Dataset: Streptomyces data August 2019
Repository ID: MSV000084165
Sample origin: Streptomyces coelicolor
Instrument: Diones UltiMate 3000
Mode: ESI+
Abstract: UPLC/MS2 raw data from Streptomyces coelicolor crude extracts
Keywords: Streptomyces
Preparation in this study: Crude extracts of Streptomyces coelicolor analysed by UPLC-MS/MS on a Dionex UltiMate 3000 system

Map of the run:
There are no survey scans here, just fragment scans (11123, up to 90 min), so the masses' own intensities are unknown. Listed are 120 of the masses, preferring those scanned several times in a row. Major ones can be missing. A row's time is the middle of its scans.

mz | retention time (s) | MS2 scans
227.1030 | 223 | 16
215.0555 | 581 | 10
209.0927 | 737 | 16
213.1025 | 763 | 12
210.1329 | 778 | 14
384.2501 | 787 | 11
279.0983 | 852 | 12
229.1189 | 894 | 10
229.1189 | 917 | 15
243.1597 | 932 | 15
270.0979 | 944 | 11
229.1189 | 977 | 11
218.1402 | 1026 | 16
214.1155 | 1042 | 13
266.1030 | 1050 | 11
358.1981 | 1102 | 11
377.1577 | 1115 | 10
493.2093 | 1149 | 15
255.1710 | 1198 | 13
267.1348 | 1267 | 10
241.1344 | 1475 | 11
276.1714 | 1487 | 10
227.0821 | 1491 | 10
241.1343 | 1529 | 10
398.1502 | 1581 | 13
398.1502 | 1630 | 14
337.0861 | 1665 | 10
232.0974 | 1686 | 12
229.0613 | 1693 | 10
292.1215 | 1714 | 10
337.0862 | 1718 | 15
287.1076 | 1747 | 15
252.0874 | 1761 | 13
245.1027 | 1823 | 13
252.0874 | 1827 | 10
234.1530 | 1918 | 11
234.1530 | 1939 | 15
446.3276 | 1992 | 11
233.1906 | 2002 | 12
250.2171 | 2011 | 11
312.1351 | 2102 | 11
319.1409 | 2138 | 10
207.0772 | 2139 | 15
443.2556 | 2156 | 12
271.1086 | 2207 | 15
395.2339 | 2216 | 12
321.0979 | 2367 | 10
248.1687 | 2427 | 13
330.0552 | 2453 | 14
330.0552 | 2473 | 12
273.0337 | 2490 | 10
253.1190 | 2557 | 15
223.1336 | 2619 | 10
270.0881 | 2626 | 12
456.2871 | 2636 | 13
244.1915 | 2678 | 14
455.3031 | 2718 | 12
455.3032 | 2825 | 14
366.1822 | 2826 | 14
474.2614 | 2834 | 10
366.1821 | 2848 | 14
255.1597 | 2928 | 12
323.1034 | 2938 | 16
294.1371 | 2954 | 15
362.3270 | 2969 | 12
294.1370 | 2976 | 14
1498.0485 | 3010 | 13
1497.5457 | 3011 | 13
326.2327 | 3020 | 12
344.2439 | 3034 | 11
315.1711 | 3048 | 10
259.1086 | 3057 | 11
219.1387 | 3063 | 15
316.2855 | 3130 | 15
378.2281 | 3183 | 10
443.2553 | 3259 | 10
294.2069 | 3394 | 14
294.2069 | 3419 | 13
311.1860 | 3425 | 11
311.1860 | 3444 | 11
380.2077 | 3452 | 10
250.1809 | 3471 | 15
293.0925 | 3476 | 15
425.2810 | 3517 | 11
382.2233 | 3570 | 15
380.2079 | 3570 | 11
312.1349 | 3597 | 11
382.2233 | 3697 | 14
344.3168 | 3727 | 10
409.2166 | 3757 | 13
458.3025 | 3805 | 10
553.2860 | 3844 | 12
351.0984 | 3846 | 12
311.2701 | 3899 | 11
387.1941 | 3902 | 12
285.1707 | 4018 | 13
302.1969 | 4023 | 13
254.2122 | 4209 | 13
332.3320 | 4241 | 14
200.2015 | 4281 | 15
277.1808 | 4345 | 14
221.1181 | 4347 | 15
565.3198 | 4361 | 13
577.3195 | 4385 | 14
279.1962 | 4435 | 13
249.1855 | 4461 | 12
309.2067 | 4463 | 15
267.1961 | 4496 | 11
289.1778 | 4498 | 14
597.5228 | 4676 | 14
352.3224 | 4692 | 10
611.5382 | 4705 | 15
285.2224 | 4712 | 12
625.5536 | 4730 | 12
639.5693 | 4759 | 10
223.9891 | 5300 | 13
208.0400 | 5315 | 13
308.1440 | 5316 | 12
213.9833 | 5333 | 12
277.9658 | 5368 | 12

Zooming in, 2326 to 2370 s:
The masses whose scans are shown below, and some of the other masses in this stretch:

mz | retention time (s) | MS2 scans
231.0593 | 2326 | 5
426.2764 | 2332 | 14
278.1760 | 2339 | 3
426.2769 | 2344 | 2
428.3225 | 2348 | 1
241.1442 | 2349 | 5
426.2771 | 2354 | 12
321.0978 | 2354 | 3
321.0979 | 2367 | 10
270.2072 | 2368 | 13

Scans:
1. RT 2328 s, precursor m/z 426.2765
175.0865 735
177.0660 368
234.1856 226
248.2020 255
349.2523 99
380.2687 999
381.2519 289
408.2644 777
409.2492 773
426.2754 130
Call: Composition C25H36N3O3+; not identified further. Estimated probability 1.00.
Annotated peaks: m/z 175.0865 C10H11N2O+; m/z 177.0660 C9H9N2O2+; m/z 234.1856 C15H24NO+; m/z 248.2020 C16H26NO+; m/z 408.2644 C25H34N3O2+; m/z 409.2492 C25H33N2O3+; m/z 426.2754 C25H36N3O3+ precursor

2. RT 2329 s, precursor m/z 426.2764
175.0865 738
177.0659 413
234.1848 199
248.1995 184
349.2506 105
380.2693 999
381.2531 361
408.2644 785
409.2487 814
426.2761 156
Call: Composition C25H36N3O3+; not identified further. Estimated probability 1.00.
Annotated peaks: m/z 175.0865 C10H11N2O+; m/z 177.0659 C9H9N2O2+; m/z 234.1848 C15H24NO+; m/z 349.2506 C23H31N3+•; m/z 380.2693 C24H34N3O+; m/z 381.2531 C24H33N2O2+; m/z 408.2644 C25H34N3O2+; m/z 409.2487 C25H33N2O3+; m/z 426.2761 C25H36N3O3+ precursor

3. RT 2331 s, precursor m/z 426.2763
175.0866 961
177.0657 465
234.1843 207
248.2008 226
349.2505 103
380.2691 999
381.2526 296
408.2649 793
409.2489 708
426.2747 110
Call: Composition C25H36N3O3+; not identified further. Estimated probability 1.00.
Annotated peaks: m/z 175.0866 C10H11N2O+; m/z 177.0657 C9H9N2O2+; m/z 248.2008 C16H26NO+; m/z 380.2691 C24H34N3O+; m/z 408.2649 C25H34N3O2+; m/z 409.2489 C25H33N2O3+; m/z 426.2747 C25H36N3O3+ precursor

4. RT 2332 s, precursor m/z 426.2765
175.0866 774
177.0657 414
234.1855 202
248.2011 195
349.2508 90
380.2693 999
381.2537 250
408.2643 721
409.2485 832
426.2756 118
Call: Composition C25H36N3O3+; not identified further. Estimated probability 1.00.
Annotated peaks: m/z 175.0866 C10H11N2O+; m/z 177.0657 C9H9N2O2+; m/z 234.1855 C15H24NO+; m/z 248.2011 C16H26NO+; m/z 380.2693 C24H34N3O+; m/z 381.2537 C24H33N2O2+; m/z 408.2643 C25H34N3O2+; m/z 409.2485 C25H33N2O3+; m/z 426.2756 C25H36N3O3+ precursor

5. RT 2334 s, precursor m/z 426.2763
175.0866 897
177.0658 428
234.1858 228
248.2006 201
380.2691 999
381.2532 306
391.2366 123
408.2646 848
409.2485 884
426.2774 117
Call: Composition C25H36N3O3+; not identified further. Estimated probability 1.00.
Annotated peaks: m/z 175.0866 C10H11N2O+; m/z 177.0658 C9H9N2O2+; m/z 234.1858 C15H24NO+; m/z 248.2006 C16H26NO+; m/z 380.2691 C24H34N3O+; m/z 381.2532 C24H33N2O2+; m/z 408.2646 C25H34N3O2+; m/z 409.2485 C25H33N2O3+; m/z 426.2774 C25H36N3O3+ precursor

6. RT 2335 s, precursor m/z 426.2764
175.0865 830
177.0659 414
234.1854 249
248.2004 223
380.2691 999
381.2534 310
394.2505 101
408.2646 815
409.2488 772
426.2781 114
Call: Composition C25H36N3O3+; not identified further. Estimated probability 1.00.
Annotated peaks: m/z 175.0865 C10H11N2O+; m/z 177.0659 C9H9N2O2+; m/z 234.1854 C15H24NO+; m/z 248.2004 C16H26NO+; m/z 380.2691 C24H34N3O+; m/z 381.2534 C24H33N2O2+; m/z 394.2505 C24H32N3O2+; m/z 408.2646 C25H34N3O2+; m/z 409.2488 C25H33N2O3+; m/z 426.2781 C25H36N3O3+ precursor

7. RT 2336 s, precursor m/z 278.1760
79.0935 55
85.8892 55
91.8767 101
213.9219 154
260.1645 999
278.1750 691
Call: C16H24NO3+; most likely C16H23NO3 as [M+H]+. No structure assigned. Estimated probability 0.76.
Candidates for C16H23NO3 [M+H]+, with the chance of each: CC1CC2CC(=O)C3(O)CC4CN5CCCC23C5(C1)O4 0.08; CC1CC2C(=O)C(O)=C3CCCN4CCCC2(O)C34C1 0.03; something else 0.89
Annotated peaks: m/z 260.1645 C16H22NO2+; m/z 278.1750 C16H24NO3+ precursor

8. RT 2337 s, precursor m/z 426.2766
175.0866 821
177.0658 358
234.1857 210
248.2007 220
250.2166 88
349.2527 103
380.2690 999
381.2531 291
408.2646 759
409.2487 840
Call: Composition C25H36N3O3+; not identified further. Estimated probability 1.00.
Annotated peaks: m/z 175.0866 C10H11N2O+; m/z 177.0658 C9H9N2O2+; m/z 234.1857 C15H24NO+; m/z 248.2007 C16H26NO+; m/z 250.2166 C16H28NO+; m/z 380.2690 C24H34N3O+; m/z 381.2531 C24H33N2O2+; m/z 408.2646 C25H34N3O2+; m/z 409.2487 C25H33N2O3+

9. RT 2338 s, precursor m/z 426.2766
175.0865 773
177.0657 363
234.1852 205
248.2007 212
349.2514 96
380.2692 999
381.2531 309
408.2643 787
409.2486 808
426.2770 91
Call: Composition C25H36N3O3+; not identified further. Estimated probability 1.00.
Annotated peaks: m/z 175.0865 C10H11N2O+; m/z 177.0657 C9H9N2O2+; m/z 234.1852 C15H24NO+; m/z 248.2007 C16H26NO+; m/z 380.2692 C24H34N3O+; m/z 381.2531 C24H33N2O2+; m/z 408.2643 C25H34N3O2+; m/z 409.2486 C25H33N2O3+; m/z 426.2770 C25H36N3O3+ precursor

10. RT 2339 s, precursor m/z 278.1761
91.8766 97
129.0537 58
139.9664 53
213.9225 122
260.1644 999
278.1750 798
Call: Composition C16H24NO3+; not identified further. Estimated probability 0.98.
Candidates for C16H23NO3 [M+H]+, with the chance of each: CC1CC2CC(=O)C3(O)CC4CN5CCCC23C5(C1)O4 0.08; CC1CC2C(=O)C(O)=C3CCCN4CCCC2(O)C34C1 0.03; something else 0.89
Annotated peaks: m/z 260.1644 C16H22NO2+; m/z 278.1750 C16H24NO3+ precursor

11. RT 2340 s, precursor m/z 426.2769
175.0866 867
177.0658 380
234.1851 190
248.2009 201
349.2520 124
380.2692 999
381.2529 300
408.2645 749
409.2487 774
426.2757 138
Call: Composition C25H36N3O3+; not identified further. Estimated probability 1.00.
Annotated peaks: m/z 175.0866 C10H11N2O+; m/z 177.0658 C9H9N2O2+; m/z 234.1851 C15H24NO+; m/z 248.2009 C16H26NO+; m/z 380.2692 C24H34N3O+; m/z 408.2645 C25H34N3O2+; m/z 409.2487 C25H33N2O3+; m/z 426.2757 C25H36N3O3+ precursor

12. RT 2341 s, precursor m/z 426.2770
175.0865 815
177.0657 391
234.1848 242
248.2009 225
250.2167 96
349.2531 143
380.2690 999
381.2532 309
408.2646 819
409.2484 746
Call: Composition C25H36N3O3+; not identified further. Estimated probability 1.00.
Annotated peaks: m/z 175.0865 C10H11N2O+; m/z 177.0657 C9H9N2O2+; m/z 234.1848 C15H24NO+; m/z 248.2009 C16H26NO+; m/z 250.2167 C16H28NO+; m/z 380.2690 C24H34N3O+; m/z 381.2532 C24H33N2O2+; m/z 408.2646 C25H34N3O2+; m/z 409.2484 C25H33N2O3+

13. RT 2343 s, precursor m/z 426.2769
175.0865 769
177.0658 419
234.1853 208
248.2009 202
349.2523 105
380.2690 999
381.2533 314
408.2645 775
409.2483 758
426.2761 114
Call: Composition C25H36N3O3+; not identified further. Estimated probability 1.00.
Annotated peaks: m/z 175.0865 C10H11N2O+; m/z 177.0658 C9H9N2O2+; m/z 234.1853 C15H24NO+; m/z 248.2009 C16H26NO+; m/z 380.2690 C24H34N3O+; m/z 381.2533 C24H33N2O2+; m/z 408.2645 C25H34N3O2+; m/z 409.2483 C25H33N2O3+; m/z 426.2761 C25H36N3O3+ precursor

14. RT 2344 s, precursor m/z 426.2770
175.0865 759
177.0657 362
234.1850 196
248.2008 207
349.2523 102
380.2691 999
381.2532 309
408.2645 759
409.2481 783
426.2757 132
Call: Composition C25H36N3O3+; not identified further. Estimated probability 1.00.
Annotated peaks: m/z 175.0865 C10H11N2O+; m/z 177.0657 C9H9N2O2+; m/z 234.1850 C15H24NO+; m/z 248.2008 C16H26NO+; m/z 380.2691 C24H34N3O+; m/z 381.2532 C24H33N2O2+; m/z 408.2645 C25H34N3O2+; m/z 409.2481 C25H33N2O3+; m/z 426.2757 C25H36N3O3+ precursor

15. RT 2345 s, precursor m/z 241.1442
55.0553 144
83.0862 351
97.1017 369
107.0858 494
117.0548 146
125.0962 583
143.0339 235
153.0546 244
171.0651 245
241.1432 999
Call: Composition C13H21O4+; not identified further. Estimated probability 0.99.
Annotated peaks: m/z 55.0553 C4H7+; m/z 83.0862 C6H11+; m/z 97.1017 C7H13+; m/z 107.0858 C8H11+; m/z 117.0548 C5H9O3+; m/z 125.0962 C8H13O+; m/z 143.0339 C6H7O4+; m/z 153.0546 C8H9O3+; m/z 171.0651 C8H11O4+; m/z 241.1432 C13H21O4+ precursor

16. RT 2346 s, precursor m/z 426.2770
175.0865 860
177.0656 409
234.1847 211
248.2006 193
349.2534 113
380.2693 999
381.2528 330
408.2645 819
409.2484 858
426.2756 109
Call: Composition C25H36N3O3+; not identified further. Estimated probability 1.00.
Annotated peaks: m/z 175.0865 C10H11N2O+; m/z 177.0656 C9H9N2O2+; m/z 234.1847 C15H24NO+; m/z 248.2006 C16H26NO+; m/z 380.2693 C24H34N3O+; m/z 408.2645 C25H34N3O2+; m/z 409.2484 C25H33N2O3+; m/z 426.2756 C25H36N3O3+ precursor

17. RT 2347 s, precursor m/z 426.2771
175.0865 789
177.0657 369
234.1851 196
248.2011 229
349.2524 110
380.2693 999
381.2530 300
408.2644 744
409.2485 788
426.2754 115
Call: Composition C25H36N3O3+; not identified further. Estimated probability 1.00.
Annotated peaks: m/z 175.0865 C10H11N2O+; m/z 177.0657 C9H9N2O2+; m/z 234.1851 C15H24NO+; m/z 248.2011 C16H26NO+; m/z 380.2693 C24H34N3O+; m/z 381.2530 C24H33N2O2+; m/z 408.2644 C25H34N3O2+; m/z 409.2485 C25H33N2O3+; m/z 426.2754 C25H36N3O3+ precursor

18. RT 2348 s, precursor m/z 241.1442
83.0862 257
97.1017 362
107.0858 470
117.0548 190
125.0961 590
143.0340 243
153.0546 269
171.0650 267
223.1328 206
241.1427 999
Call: Composition C13H21O4+; not identified further. Estimated probability 0.99.
Annotated peaks: m/z 83.0862 C6H11+; m/z 97.1017 C7H13+; m/z 107.0858 C8H11+; m/z 117.0548 C5H9O3+; m/z 125.0961 C8H13O+; m/z 143.0340 C6H7O4+; m/z 153.0546 C8H9O3+; m/z 171.0650 C8H11O4+; m/z 223.1328 C13H19O3+; m/z 241.1427 C13H21O4+ precursor

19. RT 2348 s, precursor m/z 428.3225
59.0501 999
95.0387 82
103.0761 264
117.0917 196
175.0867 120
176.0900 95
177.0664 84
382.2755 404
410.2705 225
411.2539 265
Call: C20H46NO8+; most likely C20H42O8 as [M+NH4]+. No structure assigned. Estimated probability 0.86. Class: Organooxygen compounds. A better scan would help confirm this.
Candidates for C20H42O8 [M+NH4]+, with the chance of each: CC(O)COC(C)COC(C)COC(C)COC(C)COC(C)COCCO (in silico) 0.11; CC(CO)OCC(C)OCC(C)OCC(C)OCC(C)OCC(C)OCCO (in silico) 0.03; something else 0.86
Annotated peaks: m/z 59.0501 C3H7O+; m/z 103.0761 C5H11O2+; m/z 117.0917 C6H13O2+

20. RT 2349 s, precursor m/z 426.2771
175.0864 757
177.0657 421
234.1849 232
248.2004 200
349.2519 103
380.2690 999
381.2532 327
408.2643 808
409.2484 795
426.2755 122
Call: Composition C25H36N3O3+; not identified further. Estimated probability 1.00.
Annotated peaks: m/z 175.0864 C10H11N2O+; m/z 177.0657 C9H9N2O2+; m/z 234.1849 C15H24NO+; m/z 248.2004 C16H26NO+; m/z 380.2690 C24H34N3O+; m/z 381.2532 C24H33N2O2+; m/z 408.2643 C25H34N3O2+; m/z 409.2484 C25H33N2O3+; m/z 426.2755 C25H36N3O3+ precursor

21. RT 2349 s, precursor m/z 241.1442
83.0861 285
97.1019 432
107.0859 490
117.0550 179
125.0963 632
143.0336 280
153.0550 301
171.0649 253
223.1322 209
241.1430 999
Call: Composition C13H21O4+; not identified further. Estimated probability 0.99.
Annotated peaks: m/z 83.0861 C6H11+; m/z 97.1019 C7H13+; m/z 107.0859 C8H11+; m/z 117.0550 C5H9O3+; m/z 125.0963 C8H13O+; m/z 143.0336 C6H7O4+; m/z 153.0550 C8H9O3+; m/z 171.0649 C8H11O4+; m/z 223.1322 C13H19O3+; m/z 241.1430 C13H21O4+ precursor

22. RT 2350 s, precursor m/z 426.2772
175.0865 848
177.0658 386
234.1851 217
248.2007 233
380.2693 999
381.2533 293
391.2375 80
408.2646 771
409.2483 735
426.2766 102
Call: Composition C25H36N3O3+; not identified further. Estimated probability 1.00.
Annotated peaks: m/z 175.0865 C10H11N2O+; m/z 177.0658 C9H9N2O2+; m/z 234.1851 C15H24NO+; m/z 248.2007 C16H26NO+; m/z 380.2693 C24H34N3O+; m/z 381.2533 C24H33N2O2+; m/z 391.2375 C25H31N2O2+; m/z 408.2646 C25H34N3O2+; m/z 409.2483 C25H33N2O3+; m/z 426.2766 C25H36N3O3+ precursor

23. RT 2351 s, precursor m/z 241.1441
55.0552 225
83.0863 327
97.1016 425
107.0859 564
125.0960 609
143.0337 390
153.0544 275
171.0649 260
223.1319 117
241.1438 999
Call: Composition C13H21O4+; not identified further. Estimated probability 0.99.
Annotated peaks: m/z 55.0552 C4H7+; m/z 83.0863 C6H11+; m/z 97.1016 C7H13+; m/z 107.0859 C8H11+; m/z 125.0960 C8H13O+; m/z 143.0337 C6H7O4+; m/z 153.0544 C8H9O3+; m/z 171.0649 C8H11O4+; m/z 241.1438 C13H21O4+ precursor

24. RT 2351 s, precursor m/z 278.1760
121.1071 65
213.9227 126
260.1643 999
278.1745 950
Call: C16H24NO3+; most likely C16H23NO3 as [M+H]+. No structure assigned. Estimated probability 0.73.
Candidates for C16H23NO3 [M+H]+, with the chance of each: CC1CC2CC(=O)C3(O)CC4CN5CCCC23C5(C1)O4 0.12; CC1=CC2C(O)C(=O)C3(O)CCCN4CCCC2C43C1 0.04; CC1CC2C(=O)C(O)=C3CCCN4CCCC2(O)C34C1 0.03; something else 0.81
Annotated peaks: m/z 260.1643 C16H22NO2+; m/z 278.1745 C16H24NO3+ precursor

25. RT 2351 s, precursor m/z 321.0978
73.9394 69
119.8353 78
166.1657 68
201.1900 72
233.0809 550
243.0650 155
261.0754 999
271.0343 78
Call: C16H17O7+; most likely C16H16O7 as [M+H]+. No structure assigned. Estimated probability 0.96.
Annotated peaks: m/z 233.0809 C13H13O4+; m/z 243.0650 C14H11O4+; m/z 261.0754 C14H13O5+

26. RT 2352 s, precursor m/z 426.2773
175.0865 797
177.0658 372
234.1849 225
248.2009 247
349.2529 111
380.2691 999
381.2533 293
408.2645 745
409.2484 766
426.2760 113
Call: Composition C25H36N3O3+; not identified further. Estimated probability 1.00.
Annotated peaks: m/z 175.0865 C10H11N2O+; m/z 177.0658 C9H9N2O2+; m/z 234.1849 C15H24NO+; m/z 248.2009 C16H26NO+; m/z 380.2691 C24H34N3O+; m/z 381.2533 C24H33N2O2+; m/z 408.2645 C25H34N3O2+; m/z 409.2484 C25H33N2O3+; m/z 426.2760 C25H36N3O3+ precursor

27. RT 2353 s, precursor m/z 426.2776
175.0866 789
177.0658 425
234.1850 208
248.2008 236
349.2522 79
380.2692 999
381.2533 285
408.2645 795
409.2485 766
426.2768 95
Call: Composition C25H36N3O3+; not identified further. Estimated probability 1.00.
Annotated peaks: m/z 175.0866 C10H11N2O+; m/z 177.0658 C9H9N2O2+; m/z 234.1850 C15H24NO+; m/z 248.2008 C16H26NO+; m/z 380.2692 C24H34N3O+; m/z 381.2533 C24H33N2O2+; m/z 408.2645 C25H34N3O2+; m/z 409.2485 C25H33N2O3+; m/z 426.2768 C25H36N3O3+ precursor

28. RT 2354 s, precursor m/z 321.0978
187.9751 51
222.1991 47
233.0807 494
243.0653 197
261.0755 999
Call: C16H17O7+; most likely C16H16O7 as [M+H]+. No structure assigned. Estimated probability 0.97.
Annotated peaks: m/z 233.0807 C13H13O4+; m/z 243.0653 C14H11O4+; m/z 261.0755 C14H13O5+

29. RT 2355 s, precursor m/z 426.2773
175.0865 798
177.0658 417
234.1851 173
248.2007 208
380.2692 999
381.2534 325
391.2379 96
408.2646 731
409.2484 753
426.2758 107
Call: Composition C25H36N3O3+; not identified further. Estimated probability 1.00.
Annotated peaks: m/z 175.0865 C10H11N2O+; m/z 177.0658 C9H9N2O2+; m/z 234.1851 C15H24NO+; m/z 248.2007 C16H26NO+; m/z 380.2692 C24H34N3O+; m/z 381.2534 C24H33N2O2+; m/z 391.2379 C25H31N2O2+; m/z 408.2646 C25H34N3O2+; m/z 409.2484 C25H33N2O3+; m/z 426.2758 C25H36N3O3+ precursor

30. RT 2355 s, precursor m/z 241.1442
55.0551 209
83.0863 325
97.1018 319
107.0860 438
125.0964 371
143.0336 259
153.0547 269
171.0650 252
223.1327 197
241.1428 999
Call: Composition C13H21O4+; not identified further. Estimated probability 0.99.
Annotated peaks: m/z 55.0551 C4H7+; m/z 83.0863 C6H11+; m/z 97.1018 C7H13+; m/z 107.0860 C8H11+; m/z 125.0964 C8H13O+; m/z 143.0336 C6H7O4+; m/z 153.0547 C8H9O3+; m/z 171.0650 C8H11O4+; m/z 223.1327 C13H19O3+; m/z 241.1428 C13H21O4+ precursor

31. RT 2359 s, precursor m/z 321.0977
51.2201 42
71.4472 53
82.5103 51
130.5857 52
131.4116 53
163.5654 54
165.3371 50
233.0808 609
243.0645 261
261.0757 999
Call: C16H17O7+; most likely C16H16O7 as [M+H]+. No structure assigned. Estimated probability 0.97.
Annotated peaks: m/z 233.0808 C13H13O4+; m/z 243.0645 C14H11O4+; m/z 261.0757 C14H13O5+

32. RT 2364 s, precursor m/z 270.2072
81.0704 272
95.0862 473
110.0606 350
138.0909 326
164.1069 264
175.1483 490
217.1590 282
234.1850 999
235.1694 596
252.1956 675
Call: Composition C15H28NO3+; not identified further. Estimated probability 1.00.
Annotated peaks: m/z 81.0704 C6H9+; m/z 95.0862 C7H11+; m/z 110.0606 C6H8NO+; m/z 138.0909 C8H12NO+; m/z 175.1483 C13H19+; m/z 217.1590 C15H21O+; m/z 234.1850 C15H24NO+; m/z 235.1694 C15H23O2+; m/z 252.1956 C15H26NO2+

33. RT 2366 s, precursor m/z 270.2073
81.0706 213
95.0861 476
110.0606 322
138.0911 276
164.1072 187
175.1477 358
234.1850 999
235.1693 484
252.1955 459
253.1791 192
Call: C15H28NO3+; most likely C15H27NO3 as [M+H]+. No structure assigned. Estimated probability 0.84.
Annotated peaks: m/z 81.0706 C6H9+; m/z 95.0861 C7H11+; m/z 110.0606 C6H8NO+; m/z 138.0911 C8H12NO+; m/z 175.1477 C13H19+; m/z 234.1850 C15H24NO+; m/z 235.1693 C15H23O2+; m/z 252.1955 C15H26NO2+

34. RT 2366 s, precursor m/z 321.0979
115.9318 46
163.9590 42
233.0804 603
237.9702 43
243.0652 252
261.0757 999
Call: C16H17O7+; most likely C16H16O7 as [M+H]+. No structure assigned. Estimated probability 0.97.
Annotated peaks: m/z 233.0804 C13H13O4+; m/z 243.0652 C14H11O4+; m/z 261.0757 C14H13O5+

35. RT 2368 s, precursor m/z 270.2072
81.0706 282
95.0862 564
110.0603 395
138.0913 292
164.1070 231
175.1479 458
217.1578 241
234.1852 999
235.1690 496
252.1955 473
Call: C15H28NO3+; most likely C15H27NO3 as [M+H]+. No structure assigned. Estimated probability 0.84.
Annotated peaks: m/z 81.0706 C6H9+; m/z 95.0862 C7H11+; m/z 110.0603 C6H8NO+; m/z 138.0913 C8H12NO+; m/z 175.1479 C13H19+; m/z 234.1852 C15H24NO+; m/z 235.1690 C15H23O2+; m/z 252.1955 C15H26NO2+

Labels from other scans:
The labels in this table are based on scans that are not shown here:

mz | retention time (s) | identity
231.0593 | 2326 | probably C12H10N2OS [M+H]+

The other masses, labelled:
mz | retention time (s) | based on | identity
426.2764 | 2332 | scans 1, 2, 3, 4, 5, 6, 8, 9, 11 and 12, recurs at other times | C25H36N3O3+ (perhaps background, or a peak's tail)
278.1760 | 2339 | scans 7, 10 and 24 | probably C16H23NO3 [M+H]+
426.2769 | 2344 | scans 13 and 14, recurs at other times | C25H36N3O3+ (perhaps background, or a peak's tail)
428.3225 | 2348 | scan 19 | probably C20H42O8 [M+NH4]+
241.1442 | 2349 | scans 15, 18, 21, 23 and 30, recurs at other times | C13H21O4+ (perhaps background, or a peak's tail)
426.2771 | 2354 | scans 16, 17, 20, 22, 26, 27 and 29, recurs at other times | C25H36N3O3+ (perhaps background, or a peak's tail)
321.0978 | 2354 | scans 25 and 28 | probably C16H16O7 [M+H]+
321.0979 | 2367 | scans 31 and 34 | probably C16H16O7 [M+H]+
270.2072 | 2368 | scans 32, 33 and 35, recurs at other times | probably C15H27NO3 [M+H]+ (perhaps background, or a peak's tail)